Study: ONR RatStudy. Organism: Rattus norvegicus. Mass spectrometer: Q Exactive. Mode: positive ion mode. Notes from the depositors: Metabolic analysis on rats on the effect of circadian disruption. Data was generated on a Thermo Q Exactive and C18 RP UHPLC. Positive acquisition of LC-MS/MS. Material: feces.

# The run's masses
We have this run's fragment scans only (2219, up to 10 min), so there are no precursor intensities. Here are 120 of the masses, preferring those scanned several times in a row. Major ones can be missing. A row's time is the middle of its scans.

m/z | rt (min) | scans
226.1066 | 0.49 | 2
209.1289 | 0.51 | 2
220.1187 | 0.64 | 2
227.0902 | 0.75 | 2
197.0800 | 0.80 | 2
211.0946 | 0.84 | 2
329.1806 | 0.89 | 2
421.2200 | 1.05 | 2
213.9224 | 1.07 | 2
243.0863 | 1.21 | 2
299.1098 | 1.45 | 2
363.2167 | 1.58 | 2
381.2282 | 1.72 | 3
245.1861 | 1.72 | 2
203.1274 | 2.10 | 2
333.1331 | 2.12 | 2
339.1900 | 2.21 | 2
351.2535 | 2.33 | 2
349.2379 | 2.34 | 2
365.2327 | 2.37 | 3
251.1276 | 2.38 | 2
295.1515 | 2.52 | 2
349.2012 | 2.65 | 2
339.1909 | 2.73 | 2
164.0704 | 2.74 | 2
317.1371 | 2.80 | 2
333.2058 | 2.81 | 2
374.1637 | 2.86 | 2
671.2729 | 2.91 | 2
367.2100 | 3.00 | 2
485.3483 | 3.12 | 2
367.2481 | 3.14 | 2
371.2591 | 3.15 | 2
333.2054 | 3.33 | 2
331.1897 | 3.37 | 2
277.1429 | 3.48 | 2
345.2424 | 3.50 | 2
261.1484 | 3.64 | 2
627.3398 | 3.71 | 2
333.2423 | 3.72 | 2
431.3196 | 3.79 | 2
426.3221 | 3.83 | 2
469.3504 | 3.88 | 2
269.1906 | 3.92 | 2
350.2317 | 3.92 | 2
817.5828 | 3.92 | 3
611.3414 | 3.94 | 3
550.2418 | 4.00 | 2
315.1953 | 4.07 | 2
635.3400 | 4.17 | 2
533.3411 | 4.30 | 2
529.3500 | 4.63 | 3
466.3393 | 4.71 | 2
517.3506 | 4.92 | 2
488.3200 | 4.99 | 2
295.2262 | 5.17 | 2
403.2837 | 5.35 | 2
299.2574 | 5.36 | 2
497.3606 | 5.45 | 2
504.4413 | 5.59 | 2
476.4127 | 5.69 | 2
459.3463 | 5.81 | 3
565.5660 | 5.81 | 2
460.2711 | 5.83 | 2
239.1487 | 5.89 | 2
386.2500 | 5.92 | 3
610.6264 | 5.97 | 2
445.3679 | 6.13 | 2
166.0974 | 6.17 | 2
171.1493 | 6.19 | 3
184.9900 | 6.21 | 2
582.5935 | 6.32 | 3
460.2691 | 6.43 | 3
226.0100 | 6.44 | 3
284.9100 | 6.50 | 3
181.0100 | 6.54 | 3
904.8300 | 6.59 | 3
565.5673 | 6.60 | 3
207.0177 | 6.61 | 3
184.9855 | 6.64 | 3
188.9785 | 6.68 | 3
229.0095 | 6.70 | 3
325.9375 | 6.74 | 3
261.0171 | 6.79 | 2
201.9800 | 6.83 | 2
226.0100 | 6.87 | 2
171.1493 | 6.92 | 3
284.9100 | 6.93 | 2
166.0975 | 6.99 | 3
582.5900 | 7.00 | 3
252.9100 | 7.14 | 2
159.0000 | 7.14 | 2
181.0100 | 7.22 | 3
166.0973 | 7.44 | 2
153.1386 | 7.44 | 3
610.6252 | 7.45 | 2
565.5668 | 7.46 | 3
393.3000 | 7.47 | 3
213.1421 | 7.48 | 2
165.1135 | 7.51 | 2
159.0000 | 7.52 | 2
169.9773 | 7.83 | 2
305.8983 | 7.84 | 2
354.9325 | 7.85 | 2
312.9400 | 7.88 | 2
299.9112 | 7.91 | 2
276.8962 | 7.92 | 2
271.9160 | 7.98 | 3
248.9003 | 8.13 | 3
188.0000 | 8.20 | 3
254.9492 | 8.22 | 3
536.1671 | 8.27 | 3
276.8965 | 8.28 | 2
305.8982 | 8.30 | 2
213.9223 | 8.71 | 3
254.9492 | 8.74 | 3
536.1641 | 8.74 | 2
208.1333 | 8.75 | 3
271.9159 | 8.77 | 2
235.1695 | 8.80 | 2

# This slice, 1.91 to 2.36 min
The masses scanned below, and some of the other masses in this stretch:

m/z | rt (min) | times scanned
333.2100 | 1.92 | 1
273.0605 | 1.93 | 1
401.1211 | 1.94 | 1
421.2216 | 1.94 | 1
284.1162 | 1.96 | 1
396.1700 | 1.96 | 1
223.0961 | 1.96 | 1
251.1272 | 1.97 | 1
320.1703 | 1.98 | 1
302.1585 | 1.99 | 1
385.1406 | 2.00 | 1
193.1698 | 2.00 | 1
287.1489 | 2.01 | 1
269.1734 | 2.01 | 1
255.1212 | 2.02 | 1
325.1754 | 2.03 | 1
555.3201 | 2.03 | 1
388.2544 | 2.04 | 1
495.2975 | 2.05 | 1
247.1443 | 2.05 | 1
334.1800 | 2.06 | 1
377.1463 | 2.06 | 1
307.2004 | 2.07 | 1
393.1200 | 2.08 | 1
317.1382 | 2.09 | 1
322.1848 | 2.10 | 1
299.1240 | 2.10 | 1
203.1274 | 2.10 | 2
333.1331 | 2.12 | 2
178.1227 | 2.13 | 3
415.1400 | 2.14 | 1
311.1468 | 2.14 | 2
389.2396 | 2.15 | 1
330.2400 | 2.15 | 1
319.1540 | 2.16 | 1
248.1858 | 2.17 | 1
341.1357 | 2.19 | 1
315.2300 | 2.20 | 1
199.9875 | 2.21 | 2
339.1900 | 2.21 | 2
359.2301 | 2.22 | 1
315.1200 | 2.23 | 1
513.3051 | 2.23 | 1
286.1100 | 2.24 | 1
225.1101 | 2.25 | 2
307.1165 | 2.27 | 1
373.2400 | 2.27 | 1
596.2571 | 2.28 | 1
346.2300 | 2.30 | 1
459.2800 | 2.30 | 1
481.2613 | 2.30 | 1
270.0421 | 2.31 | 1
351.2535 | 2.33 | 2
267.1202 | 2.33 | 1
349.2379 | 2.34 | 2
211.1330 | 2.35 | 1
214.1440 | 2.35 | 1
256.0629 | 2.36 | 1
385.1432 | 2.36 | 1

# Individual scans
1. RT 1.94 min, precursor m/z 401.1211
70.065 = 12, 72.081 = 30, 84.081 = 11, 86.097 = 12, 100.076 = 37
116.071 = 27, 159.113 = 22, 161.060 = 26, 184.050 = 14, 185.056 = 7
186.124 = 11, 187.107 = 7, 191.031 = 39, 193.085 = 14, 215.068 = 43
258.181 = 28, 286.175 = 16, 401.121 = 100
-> By mass alone: 116.071 C5H10NO2+, 86.097 C5H12N+, 84.081 C5H10N+, 72.081 C4H10N+, 70.065 C4H8N+.

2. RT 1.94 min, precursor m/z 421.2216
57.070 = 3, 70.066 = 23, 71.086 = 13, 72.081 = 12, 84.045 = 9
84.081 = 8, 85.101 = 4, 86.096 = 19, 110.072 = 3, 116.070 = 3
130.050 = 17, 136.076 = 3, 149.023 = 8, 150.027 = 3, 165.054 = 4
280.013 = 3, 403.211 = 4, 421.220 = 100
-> Precursor loses H2O to 403.211. By mass alone: 130.050 C5H8NO3+, 116.070 C5H10NO2+, 86.096 C5H12N+, 85.101 C6H13+, 84.081 C5H10N+, 84.045 C4H6NO+, 72.081 C4H10N+, 71.086 C5H11+, 70.066 C4H8N+, 57.070 C4H9+.

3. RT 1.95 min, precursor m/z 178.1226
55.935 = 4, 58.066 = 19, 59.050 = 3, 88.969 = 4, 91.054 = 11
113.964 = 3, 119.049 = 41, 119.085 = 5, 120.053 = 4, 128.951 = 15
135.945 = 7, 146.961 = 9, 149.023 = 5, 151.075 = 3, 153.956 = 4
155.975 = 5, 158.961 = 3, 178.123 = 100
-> [M]+ of C11H16NO; best candidate, uncertain: trimethyl(phenacyl)azanium, C[N+](C)(C)CC(=O)c1ccccc1. Estimated probability 0.60.
Ranked candidates for C11H16NO [M]+:
- trimethyl(phenacyl)azanium, C[N+](C)(C)CC(=O)c1ccccc1: 0.60
- something else: 0.40
Fragment ions:
- 178.123 C11H16NO+ (precursor)
- 119.085 C9H11+ (loss of C2H5NO)
- 119.049 C8H7O+ (loss of C3H9N)
- 91.054 C7H7+ (loss of C4H9NO)
- 59.050 C3H7O+
- 58.066 C3H8N+

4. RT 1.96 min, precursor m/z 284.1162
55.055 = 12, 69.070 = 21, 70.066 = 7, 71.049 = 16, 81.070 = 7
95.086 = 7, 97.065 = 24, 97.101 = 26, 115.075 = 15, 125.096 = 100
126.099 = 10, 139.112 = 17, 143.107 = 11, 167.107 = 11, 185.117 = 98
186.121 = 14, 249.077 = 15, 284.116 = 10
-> By mass alone: 97.101 C7H13+, 95.086 C7H11+, 81.070 C6H9+, 70.066 C4H8N+, 69.070 C5H9+, 55.055 C4H7+. Tentative formulas, best first: C13H19ClN3O2+, score 0.35.

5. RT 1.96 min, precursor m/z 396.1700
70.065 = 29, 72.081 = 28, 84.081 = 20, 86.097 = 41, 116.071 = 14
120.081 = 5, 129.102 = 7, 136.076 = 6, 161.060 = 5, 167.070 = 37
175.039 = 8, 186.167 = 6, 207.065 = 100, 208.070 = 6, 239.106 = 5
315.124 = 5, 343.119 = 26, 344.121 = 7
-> By mass alone: 120.081 C8H10N+, 116.071 C5H10NO2+, 86.097 C5H12N+, 84.081 C5H10N+, 72.081 C4H10N+, 70.065 C4H8N+.

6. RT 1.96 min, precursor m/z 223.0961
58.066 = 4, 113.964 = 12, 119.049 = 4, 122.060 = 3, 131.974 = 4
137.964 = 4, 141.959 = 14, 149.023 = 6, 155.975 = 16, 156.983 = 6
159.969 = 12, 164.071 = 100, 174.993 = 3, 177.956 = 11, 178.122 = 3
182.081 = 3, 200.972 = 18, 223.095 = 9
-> Tentative composition C12H15O4+. Much of the strong signal is not assigned to this ion.

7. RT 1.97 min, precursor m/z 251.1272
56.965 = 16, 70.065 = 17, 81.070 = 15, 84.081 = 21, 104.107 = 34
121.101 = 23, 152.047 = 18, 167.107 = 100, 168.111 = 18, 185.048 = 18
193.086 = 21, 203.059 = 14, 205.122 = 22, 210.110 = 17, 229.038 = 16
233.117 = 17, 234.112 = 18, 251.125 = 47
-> Precursor loses H2O to 233.117, CH2O2 to 205.122. By mass alone: 104.107 C5H14NO+, 84.081 C5H10N+, 81.070 C6H9+, 70.065 C4H8N+.

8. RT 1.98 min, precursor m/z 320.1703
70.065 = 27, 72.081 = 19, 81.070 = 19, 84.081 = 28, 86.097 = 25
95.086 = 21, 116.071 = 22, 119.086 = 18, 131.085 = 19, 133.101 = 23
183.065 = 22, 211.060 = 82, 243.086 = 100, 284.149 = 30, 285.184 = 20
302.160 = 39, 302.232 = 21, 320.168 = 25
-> Tentative composition C14H26NO7+. Another ion of the same compound would help confirm this. Estimated probability 0.88.
Fragment ions:
- 320.168 C14H26NO7+ (precursor)
- 302.160 C14H24NO6+ (loss of H2O)
- 284.149 C14H22NO5+ (loss of 2 H2O)
- 243.086 C11H15O6+
- 133.101 C10H13+
- 131.085 C10H11+
- 119.086 C9H11+
- 116.071 C5H10NO2+
- 95.086 C7H11+
- 86.097 C5H12N+
- 84.081 C5H10N+
- 81.070 C6H9+
- 72.081 C4H10N+
- 70.065 C4H8N+

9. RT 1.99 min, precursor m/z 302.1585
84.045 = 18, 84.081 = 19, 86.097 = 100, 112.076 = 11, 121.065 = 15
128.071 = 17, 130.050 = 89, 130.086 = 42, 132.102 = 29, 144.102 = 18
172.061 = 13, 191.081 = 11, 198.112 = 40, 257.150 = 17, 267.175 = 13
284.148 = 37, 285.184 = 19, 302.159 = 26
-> C14H24NO6+; most likely C14H23NO6 as [M+H]+. No structure assigned. Estimated probability 0.91.
Fragment ions:
- 302.159 C14H24NO6+ (precursor)
- 284.148 C14H22NO5+ (loss of H2O)
- 198.112 C10H16NO3+
- 172.061 C7H10NO4+
- 144.102 C7H14NO2+
- 132.102 C6H14NO2+
- 130.086 C6H12NO2+
- 130.050 C5H8NO3+
- 128.071 C6H10NO2+
- 121.065 C8H9O+
- 112.076 C6H10NO+
- 86.097 C5H12N+
- 84.081 C5H10N+
- 84.045 C4H6NO+

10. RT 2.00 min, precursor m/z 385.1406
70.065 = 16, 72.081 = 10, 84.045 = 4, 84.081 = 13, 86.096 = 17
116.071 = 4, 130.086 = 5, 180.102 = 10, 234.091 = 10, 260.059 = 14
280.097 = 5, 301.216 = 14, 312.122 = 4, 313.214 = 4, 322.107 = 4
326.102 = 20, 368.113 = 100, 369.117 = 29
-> Precursor loses NH3 to 368.113. By mass alone: 86.096 C5H12N+, 84.081 C5H10N+, 72.081 C4H10N+, 70.065 C4H8N+. Tentative formulas, best first: C20H21N2O6+, score 0.49.

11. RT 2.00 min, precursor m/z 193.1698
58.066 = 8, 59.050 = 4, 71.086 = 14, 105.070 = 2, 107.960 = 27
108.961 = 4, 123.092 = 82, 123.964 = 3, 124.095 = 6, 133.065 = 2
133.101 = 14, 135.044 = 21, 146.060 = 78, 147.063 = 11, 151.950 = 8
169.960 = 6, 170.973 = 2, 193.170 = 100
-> Ion formula C12H21N2+; adduct and structure open.

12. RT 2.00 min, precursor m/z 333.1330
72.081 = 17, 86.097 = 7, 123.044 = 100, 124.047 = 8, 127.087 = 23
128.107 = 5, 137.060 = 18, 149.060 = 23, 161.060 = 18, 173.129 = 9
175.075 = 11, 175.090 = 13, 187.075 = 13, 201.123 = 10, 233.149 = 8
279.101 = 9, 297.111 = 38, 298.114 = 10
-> C18H21O6+; most likely C18H20O6 as [M+H]+. No structure assigned. Estimated probability 0.97.
Fragment ions:
- 297.111 C18H17O4+ (loss of 2 H2O)
- 279.101 C18H15O3+ (loss of 3 H2O)
- 187.075 C12H11O2+
- 175.075 C11H11O2+
- 161.060 C10H9O2+
- 149.060 C9H9O2+
- 137.060 C8H9O2+
- 123.044 C7H7O2+

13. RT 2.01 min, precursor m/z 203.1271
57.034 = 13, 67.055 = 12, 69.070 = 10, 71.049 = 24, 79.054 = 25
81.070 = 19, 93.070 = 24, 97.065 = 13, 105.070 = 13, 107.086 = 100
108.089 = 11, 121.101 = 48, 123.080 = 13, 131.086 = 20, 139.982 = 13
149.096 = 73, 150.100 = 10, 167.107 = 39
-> C10H19O4+; most likely C10H18O4 as [M+H]+. No structure assigned. Estimated probability 0.95.
Fragment ions:
- 167.107 C10H15O2+ (loss of 2 H2O)
- 149.096 C10H13O+ (loss of 3 H2O)
- 131.086 C10H11+
- 123.080 C8H11O+
- 107.086 C8H11+
- 105.070 C8H9+
- 97.065 C6H9O+
- 93.070 C7H9+
- 81.070 C6H9+
- 79.054 C6H7+
- 71.049 C4H7O+
- 69.070 C5H9+
- 67.055 C5H7+
- 57.034 C3H5O+

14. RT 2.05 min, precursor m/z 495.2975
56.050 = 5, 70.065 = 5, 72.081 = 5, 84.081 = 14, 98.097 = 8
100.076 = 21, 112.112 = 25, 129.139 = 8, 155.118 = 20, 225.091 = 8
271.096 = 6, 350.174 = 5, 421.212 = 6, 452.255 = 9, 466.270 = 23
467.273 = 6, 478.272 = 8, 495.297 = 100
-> C28H39N4O4+; most likely C28H38N4O4 as [M+H]+. No structure assigned. Estimated probability 0.97. Likely class: Macrolactams.
Ranked candidates for C28H38N4O4 [M+H]+:
- O=C1CC2NCCCNCCCCN(CCCN1)C(=O)CCc1ccc(O)c(c1)Oc1ccc2cc1 (in silico): 0.18
- something else: 0.82
Fragment ions:
- 495.297 C28H39N4O4+ (precursor)
- 478.272 C28H36N3O4+ (loss of NH3)
- 466.270 C27H36N3O4+ (loss of CH3N)
- 452.255 C26H34N3O4+ (loss of C2H5N)
- 421.212 C25H29N2O4+ (loss of C3H10N2)
- 350.174 C22H24NO3+
- 225.091 C15H13O2+
- 155.118 C8H15N2O+
- 129.139 C7H17N2+
- 112.112 C7H14N+
- 100.076 C5H10NO+
- 98.097 C6H12N+
- 84.081 C5H10N+
- 72.081 C4H10N+
- 70.065 C4H8N+
- 56.050 C3H6N+

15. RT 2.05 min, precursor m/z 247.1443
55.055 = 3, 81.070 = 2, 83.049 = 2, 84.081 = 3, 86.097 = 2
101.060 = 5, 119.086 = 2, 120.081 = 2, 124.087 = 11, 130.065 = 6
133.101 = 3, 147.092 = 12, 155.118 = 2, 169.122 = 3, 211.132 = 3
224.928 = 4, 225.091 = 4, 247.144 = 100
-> Ion formula C14H19N2O2+; adduct and structure open. Estimated probability 0.96.
Fragment ions:
- 247.144 C14H19N2O2+ (precursor)
- 169.122 C10H17O2+ (loss of C4H2N2)
- 155.118 C8H15N2O+ (loss of C6H4O)
- 147.092 C9H11N2+
- 133.101 C10H13+
- 130.065 C9H8N+
- 120.081 C8H10N+
- 119.086 C9H11+
- 101.060 C5H9O2+
- 86.097 C5H12N+
- 84.081 C5H10N+
- 83.049 C5H7O+
- 81.070 C6H9+
- 55.055 C4H7+

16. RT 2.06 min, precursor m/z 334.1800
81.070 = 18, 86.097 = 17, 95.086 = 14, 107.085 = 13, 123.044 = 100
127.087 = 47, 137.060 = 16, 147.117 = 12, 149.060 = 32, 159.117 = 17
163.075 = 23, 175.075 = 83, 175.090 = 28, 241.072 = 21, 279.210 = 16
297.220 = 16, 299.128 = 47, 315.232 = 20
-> C14H28N3O4S+; most likely C14H27N3O4S as [M+H]+. No structure assigned. A better scan would help confirm this. Estimated probability 0.89.
Ranked candidates for C14H27N3O4S [M+H]+:
- Ala-Met-Ile, CCC(C)C(NC(=O)C(CCSC)NC(=O)C(C)N)C(=O)O: 0.20
- something else: 0.80
Fragment ions:
- 175.090 C7H15N2OS+
- 175.075 C11H11O2+
- 163.075 C10H11O2+
- 159.117 C12H15+
- 149.060 C9H9O2+
- 147.117 C11H15+
- 137.060 C8H9O2+
- 127.087 C6H11N2O+
- 123.044 C7H7O2+
- 107.085 C8H11+
- 95.086 C7H11+
- 86.097 C5H12N+
- 81.070 C6H9+

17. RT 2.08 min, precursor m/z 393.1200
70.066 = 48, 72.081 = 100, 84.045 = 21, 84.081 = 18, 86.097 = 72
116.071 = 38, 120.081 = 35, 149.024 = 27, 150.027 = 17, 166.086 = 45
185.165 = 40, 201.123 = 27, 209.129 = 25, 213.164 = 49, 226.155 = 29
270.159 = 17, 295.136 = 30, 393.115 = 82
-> By mass alone: 120.081 C8H10N+, 116.071 C5H10NO2+, 86.097 C5H12N+, 84.081 C5H10N+, 84.045 C4H6NO+, 72.081 C4H10N+, 70.066 C4H8N+.

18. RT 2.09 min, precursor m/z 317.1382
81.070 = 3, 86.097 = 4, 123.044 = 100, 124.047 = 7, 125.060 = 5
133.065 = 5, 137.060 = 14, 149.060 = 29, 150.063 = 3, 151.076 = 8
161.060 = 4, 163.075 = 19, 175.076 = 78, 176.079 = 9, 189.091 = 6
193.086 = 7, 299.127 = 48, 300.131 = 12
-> Ion formula C18H21O5+; adduct and structure open. Estimated probability 1.00.
Fragment ions:
- 299.127 C18H19O4+ (loss of H2O)
- 193.086 C11H13O3+
- 189.091 C12H13O2+
- 175.076 C11H11O2+
- 163.075 C10H11O2+
- 161.060 C10H9O2+
- 151.076 C9H11O2+
- 149.060 C9H9O2+
- 137.060 C8H9O2+
- 133.065 C9H9O+
- 125.060 C7H9O2+
- 123.044 C7H7O2+

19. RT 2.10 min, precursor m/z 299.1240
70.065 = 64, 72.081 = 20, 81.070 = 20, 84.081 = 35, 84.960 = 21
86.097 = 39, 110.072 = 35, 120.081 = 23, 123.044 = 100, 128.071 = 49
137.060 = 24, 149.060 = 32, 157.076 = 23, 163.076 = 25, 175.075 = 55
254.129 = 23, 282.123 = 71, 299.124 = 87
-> By mass alone: 120.081 C8H10N+, 86.097 C5H12N+, 84.081 C5H10N+, 81.070 C6H9+, 72.081 C4H10N+, 70.065 C4H8N+.

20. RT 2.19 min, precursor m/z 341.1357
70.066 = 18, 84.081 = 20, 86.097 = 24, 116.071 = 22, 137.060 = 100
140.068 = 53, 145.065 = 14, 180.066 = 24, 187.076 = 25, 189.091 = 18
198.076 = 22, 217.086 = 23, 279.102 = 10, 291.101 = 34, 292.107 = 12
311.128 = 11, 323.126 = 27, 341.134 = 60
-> Precursor loses H2O to 323.126. By mass alone: 116.071 C5H10NO2+, 86.097 C5H12N+, 84.081 C5H10N+, 70.066 C4H8N+.

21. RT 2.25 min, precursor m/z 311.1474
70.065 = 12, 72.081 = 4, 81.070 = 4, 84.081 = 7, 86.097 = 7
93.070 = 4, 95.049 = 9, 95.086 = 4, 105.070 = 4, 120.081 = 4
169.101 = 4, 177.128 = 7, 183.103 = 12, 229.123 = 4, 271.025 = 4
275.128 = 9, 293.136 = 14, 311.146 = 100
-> Precursor loses H2O to 293.136, 2 H2O to 275.128. By mass alone: 169.101 C13H13+, 120.081 C8H10N+, 105.070 C8H9+, 95.086 C7H11+, 93.070 C7H9+, 86.097 C5H12N+, 84.081 C5H10N+, 81.070 C6H9+, 72.081 C4H10N+, 70.065 C4H8N+. Tentative formulas, best first: C15H20N4NaO2+, score 0.09.

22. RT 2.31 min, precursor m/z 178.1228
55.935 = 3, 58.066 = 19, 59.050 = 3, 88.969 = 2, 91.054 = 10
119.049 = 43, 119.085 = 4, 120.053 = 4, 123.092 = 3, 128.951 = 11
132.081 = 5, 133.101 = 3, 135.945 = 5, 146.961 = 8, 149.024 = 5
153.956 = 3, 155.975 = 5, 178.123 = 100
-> [M]+ of C11H16NO; best candidate, uncertain: trimethyl(phenacyl)azanium, C[N+](C)(C)CC(=O)c1ccccc1. Estimated probability 0.60.
Ranked candidates for C11H16NO [M]+:
- trimethyl(phenacyl)azanium, C[N+](C)(C)CC(=O)c1ccccc1: 0.60
- something else: 0.40
Fragment ions:
- 178.123 C11H16NO+ (precursor)
- 133.101 C10H13+ (loss of CH3NO)
- 132.081 C9H10N+ (loss of C2H6O)
- 119.085 C9H11+ (loss of C2H5NO)
- 119.049 C8H7O+ (loss of C3H9N)
- 91.054 C7H7+ (loss of C4H9NO)
- 59.050 C3H7O+
- 58.066 C3H8N+

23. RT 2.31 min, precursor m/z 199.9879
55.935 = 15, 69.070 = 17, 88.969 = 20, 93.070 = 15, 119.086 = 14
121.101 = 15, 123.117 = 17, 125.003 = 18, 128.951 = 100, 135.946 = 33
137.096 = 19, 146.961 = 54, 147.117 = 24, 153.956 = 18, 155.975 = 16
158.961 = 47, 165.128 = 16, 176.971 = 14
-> Reads as inorganic or metal-containing ion. Estimated probability 0.80.

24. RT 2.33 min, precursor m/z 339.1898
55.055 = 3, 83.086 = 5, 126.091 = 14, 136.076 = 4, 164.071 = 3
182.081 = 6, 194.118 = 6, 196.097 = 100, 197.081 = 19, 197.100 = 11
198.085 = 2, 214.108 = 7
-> Tentative composition C17H27N2O5+. A better scan would help confirm this. Estimated probability 0.55.
Fragment ions:
- 214.108 C10H16NO4+
- 197.081 C10H13O4+
- 196.097 C10H14NO3+
- 194.118 C11H16NO2+
- 182.081 C9H12NO3+
- 136.076 C8H10NO+
- 126.091 C7H12NO+
- 83.086 C6H11+

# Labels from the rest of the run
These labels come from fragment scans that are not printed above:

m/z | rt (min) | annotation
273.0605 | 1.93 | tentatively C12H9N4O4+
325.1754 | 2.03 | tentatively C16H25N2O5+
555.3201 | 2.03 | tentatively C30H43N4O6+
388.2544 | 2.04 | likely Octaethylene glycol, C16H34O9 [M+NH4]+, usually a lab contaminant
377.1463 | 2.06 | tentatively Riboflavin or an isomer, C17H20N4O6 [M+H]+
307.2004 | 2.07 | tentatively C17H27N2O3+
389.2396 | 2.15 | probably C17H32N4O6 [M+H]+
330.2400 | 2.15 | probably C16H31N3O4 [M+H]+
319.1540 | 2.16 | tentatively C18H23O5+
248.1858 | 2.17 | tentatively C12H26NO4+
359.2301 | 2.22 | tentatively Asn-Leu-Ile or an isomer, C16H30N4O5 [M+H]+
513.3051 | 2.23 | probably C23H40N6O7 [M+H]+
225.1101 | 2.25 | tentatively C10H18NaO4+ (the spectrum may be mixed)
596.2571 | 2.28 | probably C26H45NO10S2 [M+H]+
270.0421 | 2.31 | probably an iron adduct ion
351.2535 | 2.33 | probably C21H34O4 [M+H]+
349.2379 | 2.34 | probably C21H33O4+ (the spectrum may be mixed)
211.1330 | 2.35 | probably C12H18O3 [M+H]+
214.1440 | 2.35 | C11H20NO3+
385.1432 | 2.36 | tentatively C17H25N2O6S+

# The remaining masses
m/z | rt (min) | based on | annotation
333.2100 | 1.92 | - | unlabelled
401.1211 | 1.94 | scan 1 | unlabelled
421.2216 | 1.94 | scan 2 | unlabelled
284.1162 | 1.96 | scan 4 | unlabelled
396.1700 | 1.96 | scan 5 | unlabelled
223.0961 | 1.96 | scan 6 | tentatively C12H15O4+ (the spectrum may be mixed)
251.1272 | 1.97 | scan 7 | unlabelled
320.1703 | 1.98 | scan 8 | tentatively C14H26NO7+
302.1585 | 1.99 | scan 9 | probably C14H23NO6 [M+H]+
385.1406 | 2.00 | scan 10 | unlabelled
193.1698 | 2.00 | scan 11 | probably C12H21N2+
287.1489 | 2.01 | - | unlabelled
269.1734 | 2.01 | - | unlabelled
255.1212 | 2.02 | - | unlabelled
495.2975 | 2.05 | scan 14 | probably C28H38N4O4 [M+H]+
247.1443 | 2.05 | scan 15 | C14H19N2O2+
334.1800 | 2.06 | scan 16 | probably C14H27N3O4S [M+H]+
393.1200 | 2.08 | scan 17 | unlabelled
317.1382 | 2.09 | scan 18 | C18H21O5+
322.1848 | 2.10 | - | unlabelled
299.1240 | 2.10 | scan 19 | unlabelled
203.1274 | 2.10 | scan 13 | probably C10H18O4 [M+H]+
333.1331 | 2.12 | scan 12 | probably C18H20O6 [M+H]+
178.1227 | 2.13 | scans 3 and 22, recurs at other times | tentatively trimethyl(phenacyl)azanium, C11H16NO [M]+ (perhaps background, or a peak's tail)
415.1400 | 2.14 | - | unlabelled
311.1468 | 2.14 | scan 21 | unlabelled
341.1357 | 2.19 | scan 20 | unlabelled
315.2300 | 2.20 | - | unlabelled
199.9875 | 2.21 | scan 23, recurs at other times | probably an inorganic or metal-containing ion (perhaps background, or a peak's tail)
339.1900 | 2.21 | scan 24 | tentatively C17H27N2O5+
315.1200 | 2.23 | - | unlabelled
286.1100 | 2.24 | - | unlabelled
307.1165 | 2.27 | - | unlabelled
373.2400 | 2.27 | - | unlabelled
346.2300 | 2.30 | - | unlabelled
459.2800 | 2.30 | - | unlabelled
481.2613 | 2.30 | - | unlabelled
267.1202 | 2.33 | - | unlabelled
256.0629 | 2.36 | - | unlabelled